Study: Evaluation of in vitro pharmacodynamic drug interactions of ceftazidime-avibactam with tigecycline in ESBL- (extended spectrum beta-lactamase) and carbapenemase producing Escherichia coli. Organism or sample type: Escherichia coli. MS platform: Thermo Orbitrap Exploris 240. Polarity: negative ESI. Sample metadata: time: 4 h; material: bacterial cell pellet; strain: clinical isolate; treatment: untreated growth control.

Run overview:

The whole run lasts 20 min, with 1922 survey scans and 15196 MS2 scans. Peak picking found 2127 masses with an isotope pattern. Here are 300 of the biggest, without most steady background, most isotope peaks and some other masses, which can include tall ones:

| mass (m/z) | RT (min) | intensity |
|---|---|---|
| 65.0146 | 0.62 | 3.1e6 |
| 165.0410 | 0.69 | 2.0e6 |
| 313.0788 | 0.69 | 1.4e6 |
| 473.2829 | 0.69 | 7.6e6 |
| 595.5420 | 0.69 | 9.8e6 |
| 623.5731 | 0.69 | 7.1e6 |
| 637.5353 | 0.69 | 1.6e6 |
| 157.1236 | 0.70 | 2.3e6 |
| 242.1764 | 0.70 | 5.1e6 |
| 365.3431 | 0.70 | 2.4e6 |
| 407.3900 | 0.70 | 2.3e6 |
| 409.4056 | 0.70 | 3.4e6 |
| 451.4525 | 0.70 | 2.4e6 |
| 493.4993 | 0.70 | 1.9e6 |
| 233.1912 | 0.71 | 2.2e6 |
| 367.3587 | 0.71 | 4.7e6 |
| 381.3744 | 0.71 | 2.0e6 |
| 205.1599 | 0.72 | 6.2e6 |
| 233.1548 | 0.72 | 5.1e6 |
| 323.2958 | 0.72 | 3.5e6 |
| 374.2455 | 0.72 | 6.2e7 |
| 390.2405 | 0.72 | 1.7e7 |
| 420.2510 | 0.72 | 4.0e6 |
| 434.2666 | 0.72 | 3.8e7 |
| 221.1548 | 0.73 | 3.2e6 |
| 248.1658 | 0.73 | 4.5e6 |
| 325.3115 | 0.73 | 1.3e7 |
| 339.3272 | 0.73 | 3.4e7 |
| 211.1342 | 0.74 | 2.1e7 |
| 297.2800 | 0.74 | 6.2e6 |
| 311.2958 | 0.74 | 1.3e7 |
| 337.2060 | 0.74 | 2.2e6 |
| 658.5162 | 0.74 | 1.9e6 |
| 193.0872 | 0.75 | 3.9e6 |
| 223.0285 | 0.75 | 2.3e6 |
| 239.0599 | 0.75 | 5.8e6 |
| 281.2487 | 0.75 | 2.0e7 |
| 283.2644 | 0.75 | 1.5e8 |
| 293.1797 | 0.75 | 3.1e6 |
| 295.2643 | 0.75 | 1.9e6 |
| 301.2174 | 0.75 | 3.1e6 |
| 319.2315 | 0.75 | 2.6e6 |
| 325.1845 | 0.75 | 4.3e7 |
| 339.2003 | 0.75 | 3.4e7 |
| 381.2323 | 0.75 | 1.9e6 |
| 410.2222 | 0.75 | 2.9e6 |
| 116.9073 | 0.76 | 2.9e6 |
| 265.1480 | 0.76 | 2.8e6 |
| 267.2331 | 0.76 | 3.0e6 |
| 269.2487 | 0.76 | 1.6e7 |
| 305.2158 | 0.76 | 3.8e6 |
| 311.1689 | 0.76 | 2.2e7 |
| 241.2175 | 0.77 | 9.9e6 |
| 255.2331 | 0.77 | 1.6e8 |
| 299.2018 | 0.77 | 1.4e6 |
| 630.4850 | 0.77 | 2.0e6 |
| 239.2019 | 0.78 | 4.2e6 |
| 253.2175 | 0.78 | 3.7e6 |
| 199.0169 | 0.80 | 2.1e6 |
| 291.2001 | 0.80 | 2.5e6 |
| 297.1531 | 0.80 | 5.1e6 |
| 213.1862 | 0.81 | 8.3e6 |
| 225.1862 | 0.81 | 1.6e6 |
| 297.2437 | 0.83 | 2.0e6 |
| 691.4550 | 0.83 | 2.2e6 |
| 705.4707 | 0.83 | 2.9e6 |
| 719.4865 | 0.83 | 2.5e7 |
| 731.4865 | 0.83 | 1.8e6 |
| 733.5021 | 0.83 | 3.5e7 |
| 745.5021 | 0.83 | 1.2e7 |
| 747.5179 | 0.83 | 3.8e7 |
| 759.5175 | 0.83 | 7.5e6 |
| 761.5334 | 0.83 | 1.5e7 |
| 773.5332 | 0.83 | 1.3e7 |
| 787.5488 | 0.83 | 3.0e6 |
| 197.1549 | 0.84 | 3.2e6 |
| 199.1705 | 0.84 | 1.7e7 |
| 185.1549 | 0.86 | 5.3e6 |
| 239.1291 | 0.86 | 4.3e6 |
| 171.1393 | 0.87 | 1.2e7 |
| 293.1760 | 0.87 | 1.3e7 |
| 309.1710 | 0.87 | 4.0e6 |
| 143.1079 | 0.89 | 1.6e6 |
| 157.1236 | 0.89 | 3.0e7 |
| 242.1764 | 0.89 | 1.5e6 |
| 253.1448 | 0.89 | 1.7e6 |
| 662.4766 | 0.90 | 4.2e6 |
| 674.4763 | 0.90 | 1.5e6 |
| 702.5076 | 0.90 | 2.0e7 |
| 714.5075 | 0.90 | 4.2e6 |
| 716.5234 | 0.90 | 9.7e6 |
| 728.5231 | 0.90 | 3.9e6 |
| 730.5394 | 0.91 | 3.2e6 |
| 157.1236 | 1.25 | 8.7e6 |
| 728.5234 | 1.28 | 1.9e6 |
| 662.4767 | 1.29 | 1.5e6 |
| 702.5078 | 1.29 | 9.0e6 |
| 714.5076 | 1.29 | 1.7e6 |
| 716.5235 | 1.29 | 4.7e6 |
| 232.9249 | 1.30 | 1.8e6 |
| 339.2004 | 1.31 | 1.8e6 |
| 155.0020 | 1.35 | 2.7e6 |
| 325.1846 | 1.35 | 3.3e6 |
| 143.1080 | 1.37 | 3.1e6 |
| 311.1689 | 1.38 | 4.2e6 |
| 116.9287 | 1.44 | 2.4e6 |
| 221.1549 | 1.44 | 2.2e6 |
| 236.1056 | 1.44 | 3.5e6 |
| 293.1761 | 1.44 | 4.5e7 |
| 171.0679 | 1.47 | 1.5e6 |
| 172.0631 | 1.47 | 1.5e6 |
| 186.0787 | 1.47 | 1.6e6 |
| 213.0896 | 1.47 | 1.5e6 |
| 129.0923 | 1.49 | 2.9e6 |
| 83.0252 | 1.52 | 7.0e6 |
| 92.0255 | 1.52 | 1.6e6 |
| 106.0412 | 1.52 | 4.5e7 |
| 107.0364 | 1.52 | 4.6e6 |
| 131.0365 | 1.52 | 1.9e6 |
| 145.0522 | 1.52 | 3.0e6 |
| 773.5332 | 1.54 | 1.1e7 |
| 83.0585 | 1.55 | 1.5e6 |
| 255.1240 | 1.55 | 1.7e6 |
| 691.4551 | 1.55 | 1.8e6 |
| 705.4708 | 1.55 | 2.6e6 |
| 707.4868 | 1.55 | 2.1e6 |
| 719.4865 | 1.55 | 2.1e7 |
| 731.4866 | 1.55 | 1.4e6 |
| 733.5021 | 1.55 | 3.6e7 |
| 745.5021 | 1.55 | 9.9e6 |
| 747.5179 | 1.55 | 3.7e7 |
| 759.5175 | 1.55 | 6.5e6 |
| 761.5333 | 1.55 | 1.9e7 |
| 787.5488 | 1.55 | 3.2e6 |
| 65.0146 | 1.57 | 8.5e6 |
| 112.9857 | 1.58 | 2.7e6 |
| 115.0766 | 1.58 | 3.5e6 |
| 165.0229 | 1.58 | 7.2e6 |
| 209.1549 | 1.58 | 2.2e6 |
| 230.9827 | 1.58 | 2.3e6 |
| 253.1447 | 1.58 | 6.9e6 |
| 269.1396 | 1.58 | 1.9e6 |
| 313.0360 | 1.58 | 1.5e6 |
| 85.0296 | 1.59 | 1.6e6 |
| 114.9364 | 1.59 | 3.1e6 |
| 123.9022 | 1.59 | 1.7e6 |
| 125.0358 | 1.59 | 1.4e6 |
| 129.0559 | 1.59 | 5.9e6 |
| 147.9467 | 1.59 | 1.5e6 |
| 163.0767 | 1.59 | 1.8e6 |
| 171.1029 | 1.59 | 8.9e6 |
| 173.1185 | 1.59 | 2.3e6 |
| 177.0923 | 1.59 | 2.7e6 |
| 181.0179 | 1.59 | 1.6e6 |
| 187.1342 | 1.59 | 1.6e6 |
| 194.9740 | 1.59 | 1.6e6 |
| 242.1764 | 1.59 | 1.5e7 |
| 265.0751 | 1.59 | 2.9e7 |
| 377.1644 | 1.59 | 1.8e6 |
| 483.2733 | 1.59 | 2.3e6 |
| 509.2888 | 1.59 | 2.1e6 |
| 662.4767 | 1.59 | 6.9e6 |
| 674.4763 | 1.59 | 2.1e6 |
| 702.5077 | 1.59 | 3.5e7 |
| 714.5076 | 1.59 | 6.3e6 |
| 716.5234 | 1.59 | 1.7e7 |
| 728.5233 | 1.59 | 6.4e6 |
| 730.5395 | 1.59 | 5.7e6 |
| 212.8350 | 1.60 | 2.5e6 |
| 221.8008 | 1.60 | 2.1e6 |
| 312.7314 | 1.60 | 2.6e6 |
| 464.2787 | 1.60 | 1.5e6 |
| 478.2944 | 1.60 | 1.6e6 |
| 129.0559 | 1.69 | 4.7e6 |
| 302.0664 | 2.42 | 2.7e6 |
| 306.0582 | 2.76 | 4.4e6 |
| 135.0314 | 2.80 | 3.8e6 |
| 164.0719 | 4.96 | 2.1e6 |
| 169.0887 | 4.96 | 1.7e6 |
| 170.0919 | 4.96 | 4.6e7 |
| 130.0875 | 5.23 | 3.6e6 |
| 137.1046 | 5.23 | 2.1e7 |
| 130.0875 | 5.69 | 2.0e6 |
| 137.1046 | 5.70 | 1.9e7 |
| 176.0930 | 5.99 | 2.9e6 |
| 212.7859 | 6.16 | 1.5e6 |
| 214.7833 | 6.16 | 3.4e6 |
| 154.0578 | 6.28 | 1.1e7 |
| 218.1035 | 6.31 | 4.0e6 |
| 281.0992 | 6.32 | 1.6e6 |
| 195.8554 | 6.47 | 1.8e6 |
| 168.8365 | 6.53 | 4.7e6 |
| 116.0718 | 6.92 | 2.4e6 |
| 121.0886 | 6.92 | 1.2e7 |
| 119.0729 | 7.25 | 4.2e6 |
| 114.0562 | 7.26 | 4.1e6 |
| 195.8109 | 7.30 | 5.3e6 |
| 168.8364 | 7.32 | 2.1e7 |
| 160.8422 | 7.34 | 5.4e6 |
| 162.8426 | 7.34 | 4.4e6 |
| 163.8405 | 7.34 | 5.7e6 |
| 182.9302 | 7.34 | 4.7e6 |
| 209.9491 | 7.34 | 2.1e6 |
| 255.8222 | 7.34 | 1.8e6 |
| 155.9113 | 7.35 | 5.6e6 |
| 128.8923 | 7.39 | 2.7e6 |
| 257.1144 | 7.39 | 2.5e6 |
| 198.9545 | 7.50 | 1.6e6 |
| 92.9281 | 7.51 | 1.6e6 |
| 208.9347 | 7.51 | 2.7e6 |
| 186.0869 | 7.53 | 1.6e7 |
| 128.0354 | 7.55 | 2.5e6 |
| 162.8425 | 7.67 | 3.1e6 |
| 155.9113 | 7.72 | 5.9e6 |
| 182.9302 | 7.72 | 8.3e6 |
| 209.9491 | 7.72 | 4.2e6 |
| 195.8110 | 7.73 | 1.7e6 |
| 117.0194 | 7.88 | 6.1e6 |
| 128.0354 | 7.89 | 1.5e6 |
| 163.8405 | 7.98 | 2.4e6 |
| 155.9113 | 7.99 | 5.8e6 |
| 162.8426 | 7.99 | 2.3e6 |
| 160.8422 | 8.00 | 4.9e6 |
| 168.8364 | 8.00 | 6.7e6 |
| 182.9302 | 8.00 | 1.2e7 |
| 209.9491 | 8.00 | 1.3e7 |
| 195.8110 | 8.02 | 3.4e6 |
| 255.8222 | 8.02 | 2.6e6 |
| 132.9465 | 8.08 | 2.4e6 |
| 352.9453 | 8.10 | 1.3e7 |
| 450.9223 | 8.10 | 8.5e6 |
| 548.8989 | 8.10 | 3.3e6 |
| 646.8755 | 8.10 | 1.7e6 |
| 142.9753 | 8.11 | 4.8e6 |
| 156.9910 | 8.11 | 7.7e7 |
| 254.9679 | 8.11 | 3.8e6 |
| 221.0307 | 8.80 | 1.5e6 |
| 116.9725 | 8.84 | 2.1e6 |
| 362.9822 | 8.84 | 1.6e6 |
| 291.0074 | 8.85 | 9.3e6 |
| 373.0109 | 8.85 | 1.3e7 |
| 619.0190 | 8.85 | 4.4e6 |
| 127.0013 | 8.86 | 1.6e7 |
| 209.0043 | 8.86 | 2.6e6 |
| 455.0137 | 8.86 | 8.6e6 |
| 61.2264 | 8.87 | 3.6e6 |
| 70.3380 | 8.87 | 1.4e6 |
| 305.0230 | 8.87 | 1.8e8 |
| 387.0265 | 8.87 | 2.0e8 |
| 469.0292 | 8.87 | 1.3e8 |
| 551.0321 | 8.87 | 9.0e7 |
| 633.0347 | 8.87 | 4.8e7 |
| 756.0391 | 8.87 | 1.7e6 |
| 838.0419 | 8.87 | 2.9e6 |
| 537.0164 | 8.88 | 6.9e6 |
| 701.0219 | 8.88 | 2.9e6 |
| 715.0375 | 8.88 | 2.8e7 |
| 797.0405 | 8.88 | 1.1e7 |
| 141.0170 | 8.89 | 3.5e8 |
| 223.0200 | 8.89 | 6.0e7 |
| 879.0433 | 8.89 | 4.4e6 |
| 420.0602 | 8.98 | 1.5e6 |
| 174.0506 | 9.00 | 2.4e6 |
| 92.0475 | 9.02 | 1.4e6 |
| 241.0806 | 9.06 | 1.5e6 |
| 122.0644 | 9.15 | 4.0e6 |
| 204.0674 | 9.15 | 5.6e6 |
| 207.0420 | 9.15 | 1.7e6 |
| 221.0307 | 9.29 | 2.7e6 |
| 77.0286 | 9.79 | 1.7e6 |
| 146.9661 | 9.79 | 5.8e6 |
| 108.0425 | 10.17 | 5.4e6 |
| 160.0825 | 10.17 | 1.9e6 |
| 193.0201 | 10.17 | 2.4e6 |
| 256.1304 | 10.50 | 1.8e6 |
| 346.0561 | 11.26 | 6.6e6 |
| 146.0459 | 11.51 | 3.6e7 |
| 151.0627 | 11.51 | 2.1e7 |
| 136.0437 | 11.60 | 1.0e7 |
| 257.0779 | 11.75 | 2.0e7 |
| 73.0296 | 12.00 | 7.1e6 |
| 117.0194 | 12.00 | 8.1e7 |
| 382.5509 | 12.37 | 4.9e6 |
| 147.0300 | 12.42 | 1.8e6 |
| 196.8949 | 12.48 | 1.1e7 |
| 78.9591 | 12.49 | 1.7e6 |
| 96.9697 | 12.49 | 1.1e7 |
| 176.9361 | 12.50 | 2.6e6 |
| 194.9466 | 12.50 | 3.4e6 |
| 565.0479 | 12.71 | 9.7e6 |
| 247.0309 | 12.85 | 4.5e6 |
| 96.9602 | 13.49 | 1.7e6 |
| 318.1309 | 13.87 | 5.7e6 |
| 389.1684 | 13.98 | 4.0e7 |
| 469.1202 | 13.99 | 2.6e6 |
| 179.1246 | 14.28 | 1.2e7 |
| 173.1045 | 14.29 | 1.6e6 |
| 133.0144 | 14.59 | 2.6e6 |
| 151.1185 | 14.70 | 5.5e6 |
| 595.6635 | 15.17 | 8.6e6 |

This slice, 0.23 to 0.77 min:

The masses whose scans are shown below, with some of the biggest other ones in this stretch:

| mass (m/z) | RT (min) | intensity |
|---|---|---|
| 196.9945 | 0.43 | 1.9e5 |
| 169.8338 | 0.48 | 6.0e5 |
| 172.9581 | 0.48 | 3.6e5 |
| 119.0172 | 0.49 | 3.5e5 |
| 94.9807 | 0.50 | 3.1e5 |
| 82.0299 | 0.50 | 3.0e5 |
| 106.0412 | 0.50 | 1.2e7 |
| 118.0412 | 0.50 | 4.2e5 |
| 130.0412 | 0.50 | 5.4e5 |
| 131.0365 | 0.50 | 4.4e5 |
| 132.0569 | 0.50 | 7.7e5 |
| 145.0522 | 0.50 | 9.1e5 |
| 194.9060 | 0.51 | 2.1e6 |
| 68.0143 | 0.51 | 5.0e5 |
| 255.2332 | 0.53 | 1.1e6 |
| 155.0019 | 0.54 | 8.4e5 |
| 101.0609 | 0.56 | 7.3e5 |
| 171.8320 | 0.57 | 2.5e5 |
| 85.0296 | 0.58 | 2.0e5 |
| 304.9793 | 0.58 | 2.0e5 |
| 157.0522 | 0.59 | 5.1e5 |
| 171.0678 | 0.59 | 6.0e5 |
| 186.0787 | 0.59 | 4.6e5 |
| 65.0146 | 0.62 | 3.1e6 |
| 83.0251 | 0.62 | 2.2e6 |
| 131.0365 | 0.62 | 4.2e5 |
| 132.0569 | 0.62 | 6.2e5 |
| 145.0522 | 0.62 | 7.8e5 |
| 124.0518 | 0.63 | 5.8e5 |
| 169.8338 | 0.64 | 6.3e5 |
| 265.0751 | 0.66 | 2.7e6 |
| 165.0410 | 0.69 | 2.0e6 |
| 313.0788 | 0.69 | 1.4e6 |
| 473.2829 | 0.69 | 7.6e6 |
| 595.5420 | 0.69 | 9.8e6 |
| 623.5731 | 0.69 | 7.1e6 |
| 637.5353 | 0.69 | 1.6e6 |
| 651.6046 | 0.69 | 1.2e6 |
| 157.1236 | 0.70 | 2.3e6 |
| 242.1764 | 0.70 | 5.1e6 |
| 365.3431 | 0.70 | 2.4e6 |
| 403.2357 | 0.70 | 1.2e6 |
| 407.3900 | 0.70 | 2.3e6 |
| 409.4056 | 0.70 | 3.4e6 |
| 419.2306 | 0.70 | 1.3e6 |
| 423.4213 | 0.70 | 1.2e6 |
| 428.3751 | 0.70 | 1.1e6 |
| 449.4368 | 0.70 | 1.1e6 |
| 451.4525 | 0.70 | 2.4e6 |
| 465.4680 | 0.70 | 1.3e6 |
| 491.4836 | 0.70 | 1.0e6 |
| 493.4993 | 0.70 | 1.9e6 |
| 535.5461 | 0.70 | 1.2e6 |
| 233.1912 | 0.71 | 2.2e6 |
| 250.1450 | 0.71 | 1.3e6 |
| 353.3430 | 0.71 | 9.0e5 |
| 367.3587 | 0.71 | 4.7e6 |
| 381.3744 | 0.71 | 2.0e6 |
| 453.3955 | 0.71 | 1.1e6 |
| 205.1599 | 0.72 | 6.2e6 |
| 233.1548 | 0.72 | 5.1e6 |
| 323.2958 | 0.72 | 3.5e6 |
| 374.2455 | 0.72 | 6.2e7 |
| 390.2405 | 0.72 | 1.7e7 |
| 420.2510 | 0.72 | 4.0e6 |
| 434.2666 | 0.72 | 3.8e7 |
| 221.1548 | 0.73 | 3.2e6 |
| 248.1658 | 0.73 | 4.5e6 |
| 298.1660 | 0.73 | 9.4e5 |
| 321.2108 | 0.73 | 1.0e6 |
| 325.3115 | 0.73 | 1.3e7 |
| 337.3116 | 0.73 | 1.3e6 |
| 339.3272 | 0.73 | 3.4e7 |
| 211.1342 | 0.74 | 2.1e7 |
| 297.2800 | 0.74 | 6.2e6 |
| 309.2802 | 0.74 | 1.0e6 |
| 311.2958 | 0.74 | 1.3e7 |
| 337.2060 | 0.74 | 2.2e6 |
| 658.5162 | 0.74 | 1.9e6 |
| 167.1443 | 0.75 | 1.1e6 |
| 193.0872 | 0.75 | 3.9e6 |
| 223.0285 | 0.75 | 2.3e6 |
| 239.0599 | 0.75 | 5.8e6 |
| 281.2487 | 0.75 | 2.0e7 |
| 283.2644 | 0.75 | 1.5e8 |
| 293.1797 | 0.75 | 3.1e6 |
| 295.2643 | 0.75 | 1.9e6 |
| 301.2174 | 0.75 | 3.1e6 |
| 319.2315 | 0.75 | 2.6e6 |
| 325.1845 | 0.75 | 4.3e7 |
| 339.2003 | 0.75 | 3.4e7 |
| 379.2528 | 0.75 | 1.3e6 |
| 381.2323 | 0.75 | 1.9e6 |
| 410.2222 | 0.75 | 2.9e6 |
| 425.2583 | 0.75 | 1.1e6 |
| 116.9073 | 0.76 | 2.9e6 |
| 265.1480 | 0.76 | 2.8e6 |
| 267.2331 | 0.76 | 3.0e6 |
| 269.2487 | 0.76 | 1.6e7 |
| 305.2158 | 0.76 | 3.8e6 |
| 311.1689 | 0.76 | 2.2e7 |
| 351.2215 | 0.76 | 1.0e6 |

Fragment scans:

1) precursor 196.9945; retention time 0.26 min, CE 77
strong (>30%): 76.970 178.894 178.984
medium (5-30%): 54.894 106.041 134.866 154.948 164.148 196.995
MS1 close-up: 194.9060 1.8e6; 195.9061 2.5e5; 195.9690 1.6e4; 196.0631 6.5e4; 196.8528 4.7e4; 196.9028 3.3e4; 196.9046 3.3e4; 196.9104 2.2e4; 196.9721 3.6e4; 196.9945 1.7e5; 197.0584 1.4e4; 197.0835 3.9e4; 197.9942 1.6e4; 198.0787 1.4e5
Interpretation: Reads as inorganic or metal-containing ion. A better scan would help confirm this. Estimated probability 0.78. The spectrum may be mixed.

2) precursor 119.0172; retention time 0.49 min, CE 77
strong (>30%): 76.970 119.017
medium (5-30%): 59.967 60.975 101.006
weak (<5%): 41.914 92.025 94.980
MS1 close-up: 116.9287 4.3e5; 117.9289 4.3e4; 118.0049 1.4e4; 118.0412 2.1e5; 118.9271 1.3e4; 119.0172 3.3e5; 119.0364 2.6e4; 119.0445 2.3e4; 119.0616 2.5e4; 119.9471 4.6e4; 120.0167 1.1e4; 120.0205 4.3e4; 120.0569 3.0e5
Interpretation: Ion formula probably C4H7O2S-. Estimated probability 0.51. Class: Sulfonyls.
Peaks: m/z 60.975 CHOS- (loss of C3H6O); m/z 76.970 CHO2S- (loss of C3H6); m/z 101.006 C4H5OS- (loss of H2O); m/z 119.017 C4H7O2S- (precursor)

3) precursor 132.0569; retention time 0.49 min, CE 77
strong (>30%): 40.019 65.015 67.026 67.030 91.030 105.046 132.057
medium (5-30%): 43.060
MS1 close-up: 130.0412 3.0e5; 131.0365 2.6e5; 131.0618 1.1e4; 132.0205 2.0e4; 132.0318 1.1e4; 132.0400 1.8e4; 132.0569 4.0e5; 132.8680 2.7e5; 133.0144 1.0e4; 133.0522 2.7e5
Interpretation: Likely formula C7H7N3 ([M-H]-, ion C7H6N3-). Estimated probability 0.98.
Peaks: m/z 40.019 C2H2N- (loss of C5H4N2); m/z 65.015 C3HN2- (loss of C4H5N); m/z 67.030 C3H3N2- (loss of C4H3N); m/z 91.030 C5H3N2- (loss of C2H3N); m/z 105.046 C6H5N2- (loss of HCN); m/z 132.057 C7H6N3- (precursor)

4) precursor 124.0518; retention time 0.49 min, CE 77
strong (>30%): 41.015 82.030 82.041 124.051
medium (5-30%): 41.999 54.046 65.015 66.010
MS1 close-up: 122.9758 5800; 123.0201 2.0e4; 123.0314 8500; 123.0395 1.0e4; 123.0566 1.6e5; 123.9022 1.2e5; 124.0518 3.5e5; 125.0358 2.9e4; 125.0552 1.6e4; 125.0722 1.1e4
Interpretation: Ion formula C5H6N3O-; adduct and structure open. Estimated probability 1.00.
Peaks: m/z 41.999 CNO- (loss of C4H6N2); m/z 65.015 C3HN2- (loss of C2H5NO); m/z 82.030 C4H4NO- (loss of CH2N2); m/z 82.041 C3H4N3- (loss of C2H2O); m/z 124.051 C5H6N3O- (precursor)

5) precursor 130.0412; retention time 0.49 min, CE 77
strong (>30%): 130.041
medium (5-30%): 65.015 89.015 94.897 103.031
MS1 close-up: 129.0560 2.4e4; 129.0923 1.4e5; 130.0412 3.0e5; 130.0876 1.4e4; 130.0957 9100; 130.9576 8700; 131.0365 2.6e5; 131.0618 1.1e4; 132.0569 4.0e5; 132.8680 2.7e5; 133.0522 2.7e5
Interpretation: Likely formula C7H5N3 ([M-H]-, ion C7H4N3-). Estimated probability 0.98.
Possible structures for C7H5N3 [M-H]- (probability): 2-methylprop-1-ene-1,1,3-tricarbonitrile, CC(CC#N)=C(C#N)C#N (0.25); 2-(1,3-dihydropyrrol-2-ylidene)propanedinitrile, N#CC(C#N)=C1CC=CN1 (0.04); Cc1[nH]c(C#N)cc1C#N (in silico) (0.03); (4-iminocyclohexa-2,5-dien-1-ylidene)cyanamide, N#CN=C1C=CC(=N)C=C1 (0.03); not listed (0.65)
Peaks: m/z 65.015 C3HN2- (loss of C4H3N); m/z 130.041 C7H4N3- (precursor)

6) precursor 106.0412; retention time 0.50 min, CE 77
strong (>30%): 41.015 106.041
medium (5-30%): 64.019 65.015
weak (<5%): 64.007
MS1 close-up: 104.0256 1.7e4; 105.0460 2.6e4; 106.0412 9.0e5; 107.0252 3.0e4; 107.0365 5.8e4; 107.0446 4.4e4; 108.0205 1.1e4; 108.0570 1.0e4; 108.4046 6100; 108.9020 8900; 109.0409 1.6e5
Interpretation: Likely formula C5H5N3 ([M-H]-, ion C5H4N3-). Estimated probability 0.90.
Possible structures for C5H5N3 [M-H]- (probability): 5-ethynyl-1H-imidazol-2-amine, C#Cc1cnc(N)[nH]1 (0.11); CC(CC#N)=NC#N (in silico) (0.04); not listed (0.85)
Peaks: m/z 64.019 C4H2N- (loss of CH2N2); m/z 65.015 C3HN2- (loss of C2H3N); m/z 106.041 C5H4N3- (precursor)

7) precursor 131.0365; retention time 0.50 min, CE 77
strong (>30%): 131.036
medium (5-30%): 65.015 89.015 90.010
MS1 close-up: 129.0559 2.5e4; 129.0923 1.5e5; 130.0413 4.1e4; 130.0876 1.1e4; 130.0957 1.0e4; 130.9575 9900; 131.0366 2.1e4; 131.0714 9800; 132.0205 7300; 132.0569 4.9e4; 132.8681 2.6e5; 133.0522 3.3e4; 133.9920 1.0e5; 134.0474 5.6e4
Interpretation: Ion formula C6H3N4-; adduct and structure open. Estimated probability 1.00. Class: Organonitrogen compounds.
Peaks: m/z 65.015 C3HN2- (loss of C3H2N2); m/z 90.010 C4N3- (loss of C2H3N); m/z 131.036 C6H3N4- (precursor)

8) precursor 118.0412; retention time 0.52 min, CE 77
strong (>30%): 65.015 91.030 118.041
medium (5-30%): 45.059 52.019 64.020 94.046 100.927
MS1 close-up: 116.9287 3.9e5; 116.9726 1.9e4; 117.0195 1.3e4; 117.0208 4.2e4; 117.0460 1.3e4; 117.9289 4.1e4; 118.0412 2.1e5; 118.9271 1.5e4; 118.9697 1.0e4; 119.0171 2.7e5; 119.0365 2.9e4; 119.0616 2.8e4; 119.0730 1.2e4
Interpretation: Likely formula C6H5N3 ([M-H]-, ion C6H4N3-). Estimated probability 0.95.
Possible structures for C6H5N3 [M-H]- (probability): 1H-imidazo[4,5-b]pyridine, c1cnc2nc[nH]c2c1 (0.10); not listed (0.90)
Peaks: m/z 52.019 C3H2N- (loss of C3H2N2); m/z 64.020 C4H2N- (loss of C2H2N2); m/z 65.015 C3HN2- (loss of C3H3N); m/z 91.030 C5H3N2- (loss of HCN); m/z 118.041 C6H4N3- (precursor)

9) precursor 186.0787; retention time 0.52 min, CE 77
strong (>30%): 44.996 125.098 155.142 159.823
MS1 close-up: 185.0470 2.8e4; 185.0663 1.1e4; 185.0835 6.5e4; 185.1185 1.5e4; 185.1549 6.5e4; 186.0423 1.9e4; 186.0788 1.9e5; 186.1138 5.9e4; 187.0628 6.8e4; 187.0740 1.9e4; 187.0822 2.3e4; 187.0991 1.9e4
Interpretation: Ion formula C9H8N5-; adduct and structure open. A better scan would help confirm this. Much of the strong signal is not assigned to this ion.

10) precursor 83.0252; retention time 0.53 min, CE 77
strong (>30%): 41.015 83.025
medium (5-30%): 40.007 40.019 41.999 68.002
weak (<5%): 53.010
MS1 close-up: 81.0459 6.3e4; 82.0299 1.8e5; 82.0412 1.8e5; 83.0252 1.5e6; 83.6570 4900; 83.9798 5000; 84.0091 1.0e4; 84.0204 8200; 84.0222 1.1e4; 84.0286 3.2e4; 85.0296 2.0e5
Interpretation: Ion formula C3H3N2O-; adduct and structure open. Estimated probability 1.00.
Peaks: m/z 40.019 C2H2N- (loss of HNCO); m/z 41.999 CNO- (loss of C2H3N); m/z 68.002 C2N2O-•; m/z 83.025 C3H3N2O- (precursor)

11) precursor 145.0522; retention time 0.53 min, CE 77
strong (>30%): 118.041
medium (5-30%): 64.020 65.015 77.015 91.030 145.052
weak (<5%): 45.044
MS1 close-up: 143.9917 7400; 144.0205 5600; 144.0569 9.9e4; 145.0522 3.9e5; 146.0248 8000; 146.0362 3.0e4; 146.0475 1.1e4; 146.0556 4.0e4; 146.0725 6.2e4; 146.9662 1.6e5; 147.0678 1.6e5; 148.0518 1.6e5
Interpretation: Likely formula C7H6N4 ([M-H]-, ion C7H5N4-). Estimated probability 0.99.
Peaks: m/z 64.020 C4H2N- (loss of C3H3N3); m/z 65.015 C3HN2- (loss of C4H4N2); m/z 77.015 C4HN2- (loss of C3H4N2); m/z 91.030 C5H3N2- (loss of C2H2N2); m/z 118.041 C6H4N3- (loss of HCN); m/z 145.052 C7H5N4- (precursor)

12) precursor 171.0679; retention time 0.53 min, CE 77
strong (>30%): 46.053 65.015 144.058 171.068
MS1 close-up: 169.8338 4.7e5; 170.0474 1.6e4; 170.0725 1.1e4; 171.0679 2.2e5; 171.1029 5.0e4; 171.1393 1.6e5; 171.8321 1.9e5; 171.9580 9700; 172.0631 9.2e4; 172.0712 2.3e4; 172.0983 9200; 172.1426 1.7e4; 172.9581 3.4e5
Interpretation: Likely formula C9H8N4 ([M-H]-, ion C9H7N4-). Estimated probability 0.91.
Peaks: m/z 65.015 C3HN2-; m/z 144.058 C8H6N3- (loss of HCN); m/z 171.068 C9H7N4- (precursor)

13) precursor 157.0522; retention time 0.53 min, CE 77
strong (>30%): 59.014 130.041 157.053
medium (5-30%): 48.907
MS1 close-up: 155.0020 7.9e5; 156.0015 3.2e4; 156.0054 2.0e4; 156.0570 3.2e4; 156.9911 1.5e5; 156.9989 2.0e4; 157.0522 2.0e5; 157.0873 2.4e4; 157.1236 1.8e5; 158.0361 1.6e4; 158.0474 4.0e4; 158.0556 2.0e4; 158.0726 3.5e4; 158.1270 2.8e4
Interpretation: Ion formula C8H5N4-; adduct and structure open. A better scan would help confirm this. The spectrum may be mixed.

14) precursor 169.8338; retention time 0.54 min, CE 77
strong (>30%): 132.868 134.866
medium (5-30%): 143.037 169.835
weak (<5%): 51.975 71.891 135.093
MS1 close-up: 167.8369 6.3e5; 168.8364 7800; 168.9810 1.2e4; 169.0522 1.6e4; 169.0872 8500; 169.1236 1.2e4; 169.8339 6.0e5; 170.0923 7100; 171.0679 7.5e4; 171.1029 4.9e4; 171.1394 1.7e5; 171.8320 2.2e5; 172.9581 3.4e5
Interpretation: Reads as inorganic or metal-containing ion. A better scan would help confirm this. Estimated probability 0.78.

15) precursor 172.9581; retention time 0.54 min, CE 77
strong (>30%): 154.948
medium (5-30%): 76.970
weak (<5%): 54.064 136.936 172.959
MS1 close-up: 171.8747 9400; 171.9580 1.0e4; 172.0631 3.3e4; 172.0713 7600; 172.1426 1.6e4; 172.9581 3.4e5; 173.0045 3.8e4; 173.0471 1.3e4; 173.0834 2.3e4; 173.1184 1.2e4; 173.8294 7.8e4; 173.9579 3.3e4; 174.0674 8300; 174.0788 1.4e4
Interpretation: Ion formula probably C2H5O5S2-. A better scan would help confirm this. Estimated probability 0.70.
Peaks: m/z 76.970 CHO2S- (loss of CH4O3S); m/z 154.948 C2H3O4S2- (loss of H2O); m/z 172.959 C2H5O5S2- (precursor)

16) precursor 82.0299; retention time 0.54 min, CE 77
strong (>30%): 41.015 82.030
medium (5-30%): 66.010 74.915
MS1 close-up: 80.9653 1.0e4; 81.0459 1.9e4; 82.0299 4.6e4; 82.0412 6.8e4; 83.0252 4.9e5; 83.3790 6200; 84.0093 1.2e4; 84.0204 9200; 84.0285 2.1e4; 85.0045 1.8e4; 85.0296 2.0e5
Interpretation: Ion formula C4H4NO-; adduct and structure open. Possibly formed in the source. The spectrum may be mixed.

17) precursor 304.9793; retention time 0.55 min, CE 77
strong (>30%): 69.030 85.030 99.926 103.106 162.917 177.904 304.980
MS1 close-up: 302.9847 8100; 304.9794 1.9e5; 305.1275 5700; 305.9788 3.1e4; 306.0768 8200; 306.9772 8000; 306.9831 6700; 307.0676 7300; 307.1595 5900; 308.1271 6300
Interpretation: Reads as inorganic or metal-containing ion. Estimated probability 0.80.

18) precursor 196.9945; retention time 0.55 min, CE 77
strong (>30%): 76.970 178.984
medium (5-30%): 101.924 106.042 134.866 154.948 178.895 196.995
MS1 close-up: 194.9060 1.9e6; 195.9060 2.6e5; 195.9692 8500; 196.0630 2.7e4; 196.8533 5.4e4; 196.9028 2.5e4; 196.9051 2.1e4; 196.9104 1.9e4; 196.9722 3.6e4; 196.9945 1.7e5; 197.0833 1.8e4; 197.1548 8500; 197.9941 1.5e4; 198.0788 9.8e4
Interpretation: Reads as inorganic or metal-containing ion. Estimated probability 0.80. The spectrum may be mixed.

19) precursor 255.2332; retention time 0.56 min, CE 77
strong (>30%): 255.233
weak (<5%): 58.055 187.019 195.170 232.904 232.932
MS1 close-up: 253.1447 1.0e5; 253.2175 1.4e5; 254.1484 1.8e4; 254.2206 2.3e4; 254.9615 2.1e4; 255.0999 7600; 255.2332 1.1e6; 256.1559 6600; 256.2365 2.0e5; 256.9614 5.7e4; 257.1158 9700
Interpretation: Ion formula probably C16H31O2-.

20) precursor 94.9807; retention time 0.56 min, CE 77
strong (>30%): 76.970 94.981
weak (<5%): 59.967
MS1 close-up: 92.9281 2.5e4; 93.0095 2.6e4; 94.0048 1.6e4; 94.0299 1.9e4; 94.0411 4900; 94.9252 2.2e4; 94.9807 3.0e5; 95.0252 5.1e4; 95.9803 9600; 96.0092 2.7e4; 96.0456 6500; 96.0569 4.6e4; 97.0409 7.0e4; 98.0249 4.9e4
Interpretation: Likely formula CH4O3S ([M-H]-, ion CH3O3S-). A better scan would help confirm this. Estimated probability 0.73.
Possible structures for CH4O3S [M-H]- (probability): Methanesulfonic acid, CS(=O)(=O)O (0.29); C=S(=O)(O)O (0.05); hydroxymethanesulfinic acid, O=S(O)CO (0.03); not listed (0.63)
Peaks: m/z 76.970 CHO2S- (loss of H2O); m/z 94.981 CH3O3S- (precursor)

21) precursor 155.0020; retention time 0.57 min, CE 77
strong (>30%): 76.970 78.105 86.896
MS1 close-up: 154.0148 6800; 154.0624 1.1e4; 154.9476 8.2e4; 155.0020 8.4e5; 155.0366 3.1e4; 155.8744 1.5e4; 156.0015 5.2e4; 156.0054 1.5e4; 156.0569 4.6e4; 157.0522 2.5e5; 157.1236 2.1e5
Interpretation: Ion formula probably C3H7O5S-.

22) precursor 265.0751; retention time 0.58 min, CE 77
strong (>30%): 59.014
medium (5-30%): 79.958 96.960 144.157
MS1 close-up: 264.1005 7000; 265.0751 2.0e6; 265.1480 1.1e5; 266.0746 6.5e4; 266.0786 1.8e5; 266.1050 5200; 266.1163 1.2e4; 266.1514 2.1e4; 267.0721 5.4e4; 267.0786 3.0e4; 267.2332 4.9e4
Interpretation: Ion formula probably C10H17O6S-. A better scan would help confirm this. Estimated probability 0.87.
Peaks: m/z 59.014 C2H3O2-; m/z 96.960 HO4S-

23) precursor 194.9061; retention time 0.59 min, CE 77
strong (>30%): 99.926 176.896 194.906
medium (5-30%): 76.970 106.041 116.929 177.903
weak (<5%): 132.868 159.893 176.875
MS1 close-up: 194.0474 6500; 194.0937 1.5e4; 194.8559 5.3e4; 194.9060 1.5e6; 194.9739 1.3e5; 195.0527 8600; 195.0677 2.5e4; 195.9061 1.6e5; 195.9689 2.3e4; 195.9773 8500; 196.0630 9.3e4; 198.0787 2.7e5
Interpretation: Reads as inorganic or metal-containing ion. Estimated probability 0.80.

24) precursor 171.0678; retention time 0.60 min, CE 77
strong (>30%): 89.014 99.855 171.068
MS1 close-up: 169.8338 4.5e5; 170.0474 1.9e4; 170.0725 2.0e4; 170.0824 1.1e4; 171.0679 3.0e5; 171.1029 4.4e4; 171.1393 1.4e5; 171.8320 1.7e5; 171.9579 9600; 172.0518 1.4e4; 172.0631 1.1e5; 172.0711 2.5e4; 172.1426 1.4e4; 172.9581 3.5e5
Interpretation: Likely formula C9H8N4 ([M-H]-, ion C9H7N4-). A better scan would help confirm this. Estimated probability 0.79.
Possible structures for C9H8N4 [M-H]- (probability): 2-(2-phenylhydrazinyl)propanedinitrile, N#CC(C#N)NNc1ccccc1 (0.18); CC(CC(C#N)C#N)C(C#N)C#N (in silico) (0.06); 2-ethylpropane-1,1,3,3-tetracarbonitrile, CCC(C(C#N)C#N)C(C#N)C#N (0.05); not listed (0.71)

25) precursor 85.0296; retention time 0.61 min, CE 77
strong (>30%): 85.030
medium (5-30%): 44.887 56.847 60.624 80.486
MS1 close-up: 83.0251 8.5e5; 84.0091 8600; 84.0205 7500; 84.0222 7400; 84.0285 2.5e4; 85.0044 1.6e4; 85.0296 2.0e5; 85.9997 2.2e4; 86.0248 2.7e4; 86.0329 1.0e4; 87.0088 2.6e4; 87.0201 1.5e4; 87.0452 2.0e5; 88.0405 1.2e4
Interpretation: Ion formula probably C4H5O2-. A better scan would help confirm this.

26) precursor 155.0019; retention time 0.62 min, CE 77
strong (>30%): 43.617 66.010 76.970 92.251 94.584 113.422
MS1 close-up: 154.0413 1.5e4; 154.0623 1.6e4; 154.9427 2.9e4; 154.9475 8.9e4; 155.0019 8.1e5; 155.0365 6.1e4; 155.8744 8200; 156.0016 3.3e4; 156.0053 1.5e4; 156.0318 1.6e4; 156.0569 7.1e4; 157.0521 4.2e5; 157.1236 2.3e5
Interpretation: Ion formula C3H7O5S-; adduct and structure open. A better scan would help confirm this.

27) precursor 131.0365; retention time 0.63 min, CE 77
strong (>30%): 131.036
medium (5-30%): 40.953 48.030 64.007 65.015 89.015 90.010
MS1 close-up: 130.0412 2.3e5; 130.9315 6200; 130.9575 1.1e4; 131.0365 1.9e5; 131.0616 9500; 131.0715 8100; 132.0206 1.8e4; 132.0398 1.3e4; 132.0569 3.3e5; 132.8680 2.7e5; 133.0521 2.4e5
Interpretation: Ion formula C6H3N4-; adduct and structure open. Estimated probability 1.00. Class: Organonitrogen compounds.
Peaks: m/z 64.007 C3N2-•; m/z 65.015 C3HN2- (loss of C3H2N2); m/z 90.010 C4N3- (loss of C2H3N); m/z 131.036 C6H3N4- (precursor)

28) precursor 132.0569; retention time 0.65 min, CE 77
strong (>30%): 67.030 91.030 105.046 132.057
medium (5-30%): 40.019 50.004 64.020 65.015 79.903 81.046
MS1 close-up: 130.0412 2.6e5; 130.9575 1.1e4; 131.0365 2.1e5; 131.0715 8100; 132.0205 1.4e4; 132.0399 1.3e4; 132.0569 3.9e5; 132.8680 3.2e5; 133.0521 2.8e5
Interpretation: Ion formula C7H6N3-; adduct and structure open. Estimated probability 1.00.
Peaks: m/z 40.019 C2H2N- (loss of C5H4N2); m/z 50.004 C3N- (loss of C4H6N2); m/z 64.020 C4H2N- (loss of C3H4N2); m/z 65.015 C3HN2- (loss of C4H5N); m/z 67.030 C3H3N2- (loss of C4H3N); m/z 91.030 C5H3N2- (loss of C2H3N); m/z 105.046 C6H5N2- (loss of HCN); m/z 132.057 C7H6N3- (precursor)

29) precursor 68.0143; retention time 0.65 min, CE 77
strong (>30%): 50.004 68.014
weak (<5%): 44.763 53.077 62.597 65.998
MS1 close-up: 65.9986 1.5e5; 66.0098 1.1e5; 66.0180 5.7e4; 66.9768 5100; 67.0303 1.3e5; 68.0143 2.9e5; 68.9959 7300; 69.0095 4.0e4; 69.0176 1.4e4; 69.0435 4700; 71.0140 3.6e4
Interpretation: Likely formula C3H3NO ([M-H]-, ion C3H2NO-). Estimated probability 0.89.
Peaks: m/z 50.004 C3N- (loss of H2O); m/z 68.014 C3H2NO- (precursor)

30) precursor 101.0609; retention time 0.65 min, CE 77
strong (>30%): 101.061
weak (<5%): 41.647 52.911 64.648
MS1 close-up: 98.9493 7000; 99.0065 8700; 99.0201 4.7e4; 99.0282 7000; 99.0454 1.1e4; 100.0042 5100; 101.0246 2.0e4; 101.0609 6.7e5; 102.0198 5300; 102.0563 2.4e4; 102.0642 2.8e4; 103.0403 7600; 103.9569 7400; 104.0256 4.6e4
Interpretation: Ion formula C5H9O2-; adduct and structure open. A better scan would help confirm this.

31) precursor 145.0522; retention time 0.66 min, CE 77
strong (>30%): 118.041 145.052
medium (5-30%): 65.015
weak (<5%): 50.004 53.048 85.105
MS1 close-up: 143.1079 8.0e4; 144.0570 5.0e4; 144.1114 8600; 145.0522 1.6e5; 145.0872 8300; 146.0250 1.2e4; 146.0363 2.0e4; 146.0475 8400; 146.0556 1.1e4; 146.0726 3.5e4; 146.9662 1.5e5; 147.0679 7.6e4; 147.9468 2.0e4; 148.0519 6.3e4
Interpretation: Likely formula C7H6N4 ([M-H]-, ion C7H5N4-). Estimated probability 0.97.
Peaks: m/z 50.004 C3N- (loss of C4H5N3); m/z 65.015 C3HN2- (loss of C4H4N2); m/z 118.041 C6H4N3- (loss of HCN); m/z 145.052 C7H5N4- (precursor)

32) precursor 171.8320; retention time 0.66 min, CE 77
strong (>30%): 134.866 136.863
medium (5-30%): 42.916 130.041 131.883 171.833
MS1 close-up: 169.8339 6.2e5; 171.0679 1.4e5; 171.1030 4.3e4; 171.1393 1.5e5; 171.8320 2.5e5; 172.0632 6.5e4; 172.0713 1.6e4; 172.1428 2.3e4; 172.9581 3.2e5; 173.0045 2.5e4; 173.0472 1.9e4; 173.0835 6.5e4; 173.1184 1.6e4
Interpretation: Reads as inorganic or metal-containing ion. A better scan would help confirm this. Estimated probability 0.78.

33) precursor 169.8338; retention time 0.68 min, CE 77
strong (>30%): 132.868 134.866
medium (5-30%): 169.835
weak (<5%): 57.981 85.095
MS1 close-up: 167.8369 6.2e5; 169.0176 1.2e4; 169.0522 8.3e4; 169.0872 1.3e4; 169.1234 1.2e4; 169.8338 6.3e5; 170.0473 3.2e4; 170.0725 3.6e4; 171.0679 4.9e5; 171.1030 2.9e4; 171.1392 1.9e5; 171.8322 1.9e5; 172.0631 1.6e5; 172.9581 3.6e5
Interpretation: Reads as inorganic or metal-containing ion. A better scan would help confirm this. Estimated probability 0.78.

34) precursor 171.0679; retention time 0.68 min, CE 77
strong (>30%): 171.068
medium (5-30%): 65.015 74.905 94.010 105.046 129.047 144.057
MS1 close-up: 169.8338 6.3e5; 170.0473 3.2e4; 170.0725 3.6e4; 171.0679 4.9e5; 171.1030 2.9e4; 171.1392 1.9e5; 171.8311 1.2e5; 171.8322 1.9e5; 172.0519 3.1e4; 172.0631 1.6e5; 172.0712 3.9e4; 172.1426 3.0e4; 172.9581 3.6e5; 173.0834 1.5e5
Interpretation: Likely formula C9H8N4 ([M-H]-, ion C9H7N4-). A better scan would help confirm this. Estimated probability 0.86.
Peaks: m/z 65.015 C3HN2-; m/z 105.046 C6H5N2- (loss of C3H2N2); m/z 129.047 C8H5N2- (loss of CH2N2); m/z 144.057 C8H6N3- (loss of HCN); m/z 171.068 C9H7N4- (precursor)

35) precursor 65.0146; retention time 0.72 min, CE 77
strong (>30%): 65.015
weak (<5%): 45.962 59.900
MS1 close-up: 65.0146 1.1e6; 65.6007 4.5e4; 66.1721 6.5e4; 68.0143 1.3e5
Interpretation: Ion formula C3HN2-; adduct and structure open. Possibly formed in the source.

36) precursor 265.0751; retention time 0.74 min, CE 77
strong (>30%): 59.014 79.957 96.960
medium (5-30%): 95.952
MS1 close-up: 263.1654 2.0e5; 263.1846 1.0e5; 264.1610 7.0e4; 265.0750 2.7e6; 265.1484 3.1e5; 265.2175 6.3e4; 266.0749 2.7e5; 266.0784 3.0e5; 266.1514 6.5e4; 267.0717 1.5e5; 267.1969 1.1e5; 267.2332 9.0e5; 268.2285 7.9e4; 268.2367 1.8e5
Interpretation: Ion formula probably C10H17O6S-. Estimated probability 0.72.
Peaks: m/z 59.014 C2H3O2-; m/z 96.960 HO4S-

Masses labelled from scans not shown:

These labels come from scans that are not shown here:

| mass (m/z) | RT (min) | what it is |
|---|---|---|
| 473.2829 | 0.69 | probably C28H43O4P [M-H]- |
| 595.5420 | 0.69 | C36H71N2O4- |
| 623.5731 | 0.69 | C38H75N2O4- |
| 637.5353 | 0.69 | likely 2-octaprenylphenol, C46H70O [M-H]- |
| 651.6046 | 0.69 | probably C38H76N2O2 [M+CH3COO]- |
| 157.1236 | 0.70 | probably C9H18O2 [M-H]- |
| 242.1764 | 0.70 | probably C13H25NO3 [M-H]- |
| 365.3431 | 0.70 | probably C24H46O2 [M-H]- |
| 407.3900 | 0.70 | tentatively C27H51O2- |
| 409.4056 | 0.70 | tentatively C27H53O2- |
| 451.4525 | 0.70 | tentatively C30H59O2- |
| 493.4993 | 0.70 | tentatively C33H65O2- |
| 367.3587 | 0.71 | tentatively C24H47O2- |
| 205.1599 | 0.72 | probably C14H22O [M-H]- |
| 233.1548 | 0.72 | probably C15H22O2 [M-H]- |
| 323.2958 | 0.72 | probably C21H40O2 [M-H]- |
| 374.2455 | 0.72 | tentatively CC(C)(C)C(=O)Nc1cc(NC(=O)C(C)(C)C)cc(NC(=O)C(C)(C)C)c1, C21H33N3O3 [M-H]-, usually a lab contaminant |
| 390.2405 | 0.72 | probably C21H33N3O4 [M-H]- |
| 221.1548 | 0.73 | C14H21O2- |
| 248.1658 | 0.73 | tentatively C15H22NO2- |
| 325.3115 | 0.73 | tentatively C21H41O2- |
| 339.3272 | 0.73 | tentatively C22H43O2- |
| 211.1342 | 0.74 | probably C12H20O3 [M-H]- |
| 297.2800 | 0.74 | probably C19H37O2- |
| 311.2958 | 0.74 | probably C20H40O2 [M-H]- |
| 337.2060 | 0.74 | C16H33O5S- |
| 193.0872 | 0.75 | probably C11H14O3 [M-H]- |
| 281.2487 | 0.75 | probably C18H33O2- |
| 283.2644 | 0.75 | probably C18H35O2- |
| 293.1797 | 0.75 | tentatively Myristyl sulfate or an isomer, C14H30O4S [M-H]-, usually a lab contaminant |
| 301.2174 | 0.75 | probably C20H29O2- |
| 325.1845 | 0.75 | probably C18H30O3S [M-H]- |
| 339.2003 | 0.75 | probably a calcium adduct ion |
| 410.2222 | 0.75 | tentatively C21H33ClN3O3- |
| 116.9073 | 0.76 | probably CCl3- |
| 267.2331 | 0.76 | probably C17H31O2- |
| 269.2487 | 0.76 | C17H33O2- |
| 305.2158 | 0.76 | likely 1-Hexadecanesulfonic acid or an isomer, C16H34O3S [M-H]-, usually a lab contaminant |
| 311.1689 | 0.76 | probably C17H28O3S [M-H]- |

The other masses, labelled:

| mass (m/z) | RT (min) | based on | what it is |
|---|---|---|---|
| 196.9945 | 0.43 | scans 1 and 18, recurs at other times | probably an inorganic or metal-containing ion (perhaps background, or a peak's tail) |
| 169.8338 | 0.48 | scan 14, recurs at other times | probably an inorganic or metal-containing ion (perhaps background, or a peak's tail) |
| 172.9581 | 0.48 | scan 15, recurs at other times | tentatively C2H5O5S2- (perhaps background, or a peak's tail) |
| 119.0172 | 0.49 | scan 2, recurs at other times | tentatively C4H7O2S- (perhaps background, or a peak's tail) |
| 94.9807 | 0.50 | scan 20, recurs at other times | probably CH4O3S [M-H]- (perhaps background, or a peak's tail) |
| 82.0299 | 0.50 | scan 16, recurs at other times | probably C4H4NO- (the spectrum may be mixed) (perhaps background, or a peak's tail) |
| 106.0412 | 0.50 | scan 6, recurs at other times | probably C5H5N3 [M-H]- (perhaps background, or a peak's tail) |
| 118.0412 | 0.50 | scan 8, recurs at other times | probably C6H5N3 [M-H]- (perhaps background, or a peak's tail) |
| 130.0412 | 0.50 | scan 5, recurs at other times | probably C7H5N3 [M-H]- (perhaps background, or a peak's tail) |
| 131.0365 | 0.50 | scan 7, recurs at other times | C6H3N4- (perhaps background, or a peak's tail) |
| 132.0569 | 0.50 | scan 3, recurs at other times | probably C7H7N3 [M-H]- (perhaps background, or a peak's tail) |
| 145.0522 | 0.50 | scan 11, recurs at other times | probably C7H6N4 [M-H]- (perhaps background, or a peak's tail) |
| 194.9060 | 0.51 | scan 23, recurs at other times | probably an inorganic or metal-containing ion (perhaps background, or a peak's tail) |
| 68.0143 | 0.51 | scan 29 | probably C3H3NO [M-H]- |
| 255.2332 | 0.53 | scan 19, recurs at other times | tentatively C16H31O2- (perhaps background, or a peak's tail) |
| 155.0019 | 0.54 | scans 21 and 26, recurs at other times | tentatively C3H7O5S- (perhaps background, or a peak's tail) |
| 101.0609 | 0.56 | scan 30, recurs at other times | probably C5H9O2- (perhaps background, or a peak's tail) |
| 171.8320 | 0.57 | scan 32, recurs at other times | probably an inorganic or metal-containing ion (perhaps background, or a peak's tail) |
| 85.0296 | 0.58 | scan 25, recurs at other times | tentatively C4H5O2- (perhaps background, or a peak's tail) |
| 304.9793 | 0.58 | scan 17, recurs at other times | probably an inorganic or metal-containing ion (perhaps background, or a peak's tail) |
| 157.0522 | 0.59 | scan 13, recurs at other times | probably C8H5N4- (the spectrum may be mixed) (perhaps background, or a peak's tail) |
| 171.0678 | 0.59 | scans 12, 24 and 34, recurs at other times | probably C9H8N4 [M-H]- (perhaps background, or a peak's tail) |
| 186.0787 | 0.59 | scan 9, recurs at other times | probably C9H8N5- (the spectrum may be mixed) (perhaps background, or a peak's tail) |
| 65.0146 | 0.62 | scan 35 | probably C3HN2- |
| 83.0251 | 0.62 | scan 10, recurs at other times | C3H3N2O- (perhaps background, or a peak's tail) |
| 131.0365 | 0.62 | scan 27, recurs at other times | C6H3N4- (perhaps background, or a peak's tail) |
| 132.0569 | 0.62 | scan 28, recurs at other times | C7H6N3- (perhaps background, or a peak's tail) |
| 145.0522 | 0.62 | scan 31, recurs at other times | probably C7H6N4 [M-H]- (perhaps background, or a peak's tail) |
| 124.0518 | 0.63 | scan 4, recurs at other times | C5H6N3O- (perhaps background, or a peak's tail) |
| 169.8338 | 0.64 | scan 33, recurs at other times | probably an inorganic or metal-containing ion (perhaps background, or a peak's tail) |
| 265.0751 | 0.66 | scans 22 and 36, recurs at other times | tentatively C10H17O6S- (perhaps background, or a peak's tail) |
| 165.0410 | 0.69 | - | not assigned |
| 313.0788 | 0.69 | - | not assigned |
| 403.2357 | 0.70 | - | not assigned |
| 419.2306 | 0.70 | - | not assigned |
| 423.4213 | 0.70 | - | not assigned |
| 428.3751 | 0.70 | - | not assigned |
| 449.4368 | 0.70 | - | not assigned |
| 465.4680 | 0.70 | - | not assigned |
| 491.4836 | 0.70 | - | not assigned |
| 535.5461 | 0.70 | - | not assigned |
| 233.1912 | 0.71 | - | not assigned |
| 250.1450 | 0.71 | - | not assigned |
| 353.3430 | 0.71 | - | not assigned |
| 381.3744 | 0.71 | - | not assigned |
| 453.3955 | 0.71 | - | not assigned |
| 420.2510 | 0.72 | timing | probably [M+HCOO]- of the molecule that gives 374.2455 (C21H33N3O3), usually a lab contaminant |
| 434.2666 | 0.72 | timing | probably [M+CH3COO]- of the molecule that gives 374.2455 (C21H33N3O3), usually a lab contaminant |
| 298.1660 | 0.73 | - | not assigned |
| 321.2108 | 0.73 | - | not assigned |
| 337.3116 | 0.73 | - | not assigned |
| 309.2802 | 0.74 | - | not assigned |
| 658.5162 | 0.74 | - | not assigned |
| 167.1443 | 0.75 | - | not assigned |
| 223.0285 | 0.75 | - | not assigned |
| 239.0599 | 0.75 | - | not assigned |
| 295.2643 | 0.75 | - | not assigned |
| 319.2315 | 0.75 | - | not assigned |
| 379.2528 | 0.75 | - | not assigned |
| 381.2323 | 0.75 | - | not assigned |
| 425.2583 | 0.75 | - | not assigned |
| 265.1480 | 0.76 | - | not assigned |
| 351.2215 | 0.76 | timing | probably [M+HCOO]- of the molecule that gives 305.2158 (likely 1-Hexadecanesulfonic acid or an isomer), usually a lab contaminant |

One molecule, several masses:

- At 0.72 min, 3 masses probably come from one molecule, tentatively CC(C)(C)C(=O)Nc1cc(NC(=O)C(C)(C)C)cc(NC(=O)C(C)(C)C)c1 (C21H33N3O3), usually a lab contaminant: 374.2455 [M-H]-, 420.2510 [M+HCOO]- and 434.2666 [M+CH3COO]-.
- At 0.76 min, 2 masses probably come from one molecule, likely 1-Hexadecanesulfonic acid or an isomer (C16H34O3S), usually a lab contaminant: 305.2158 [M-H]- and 351.2215 [M+HCOO]-.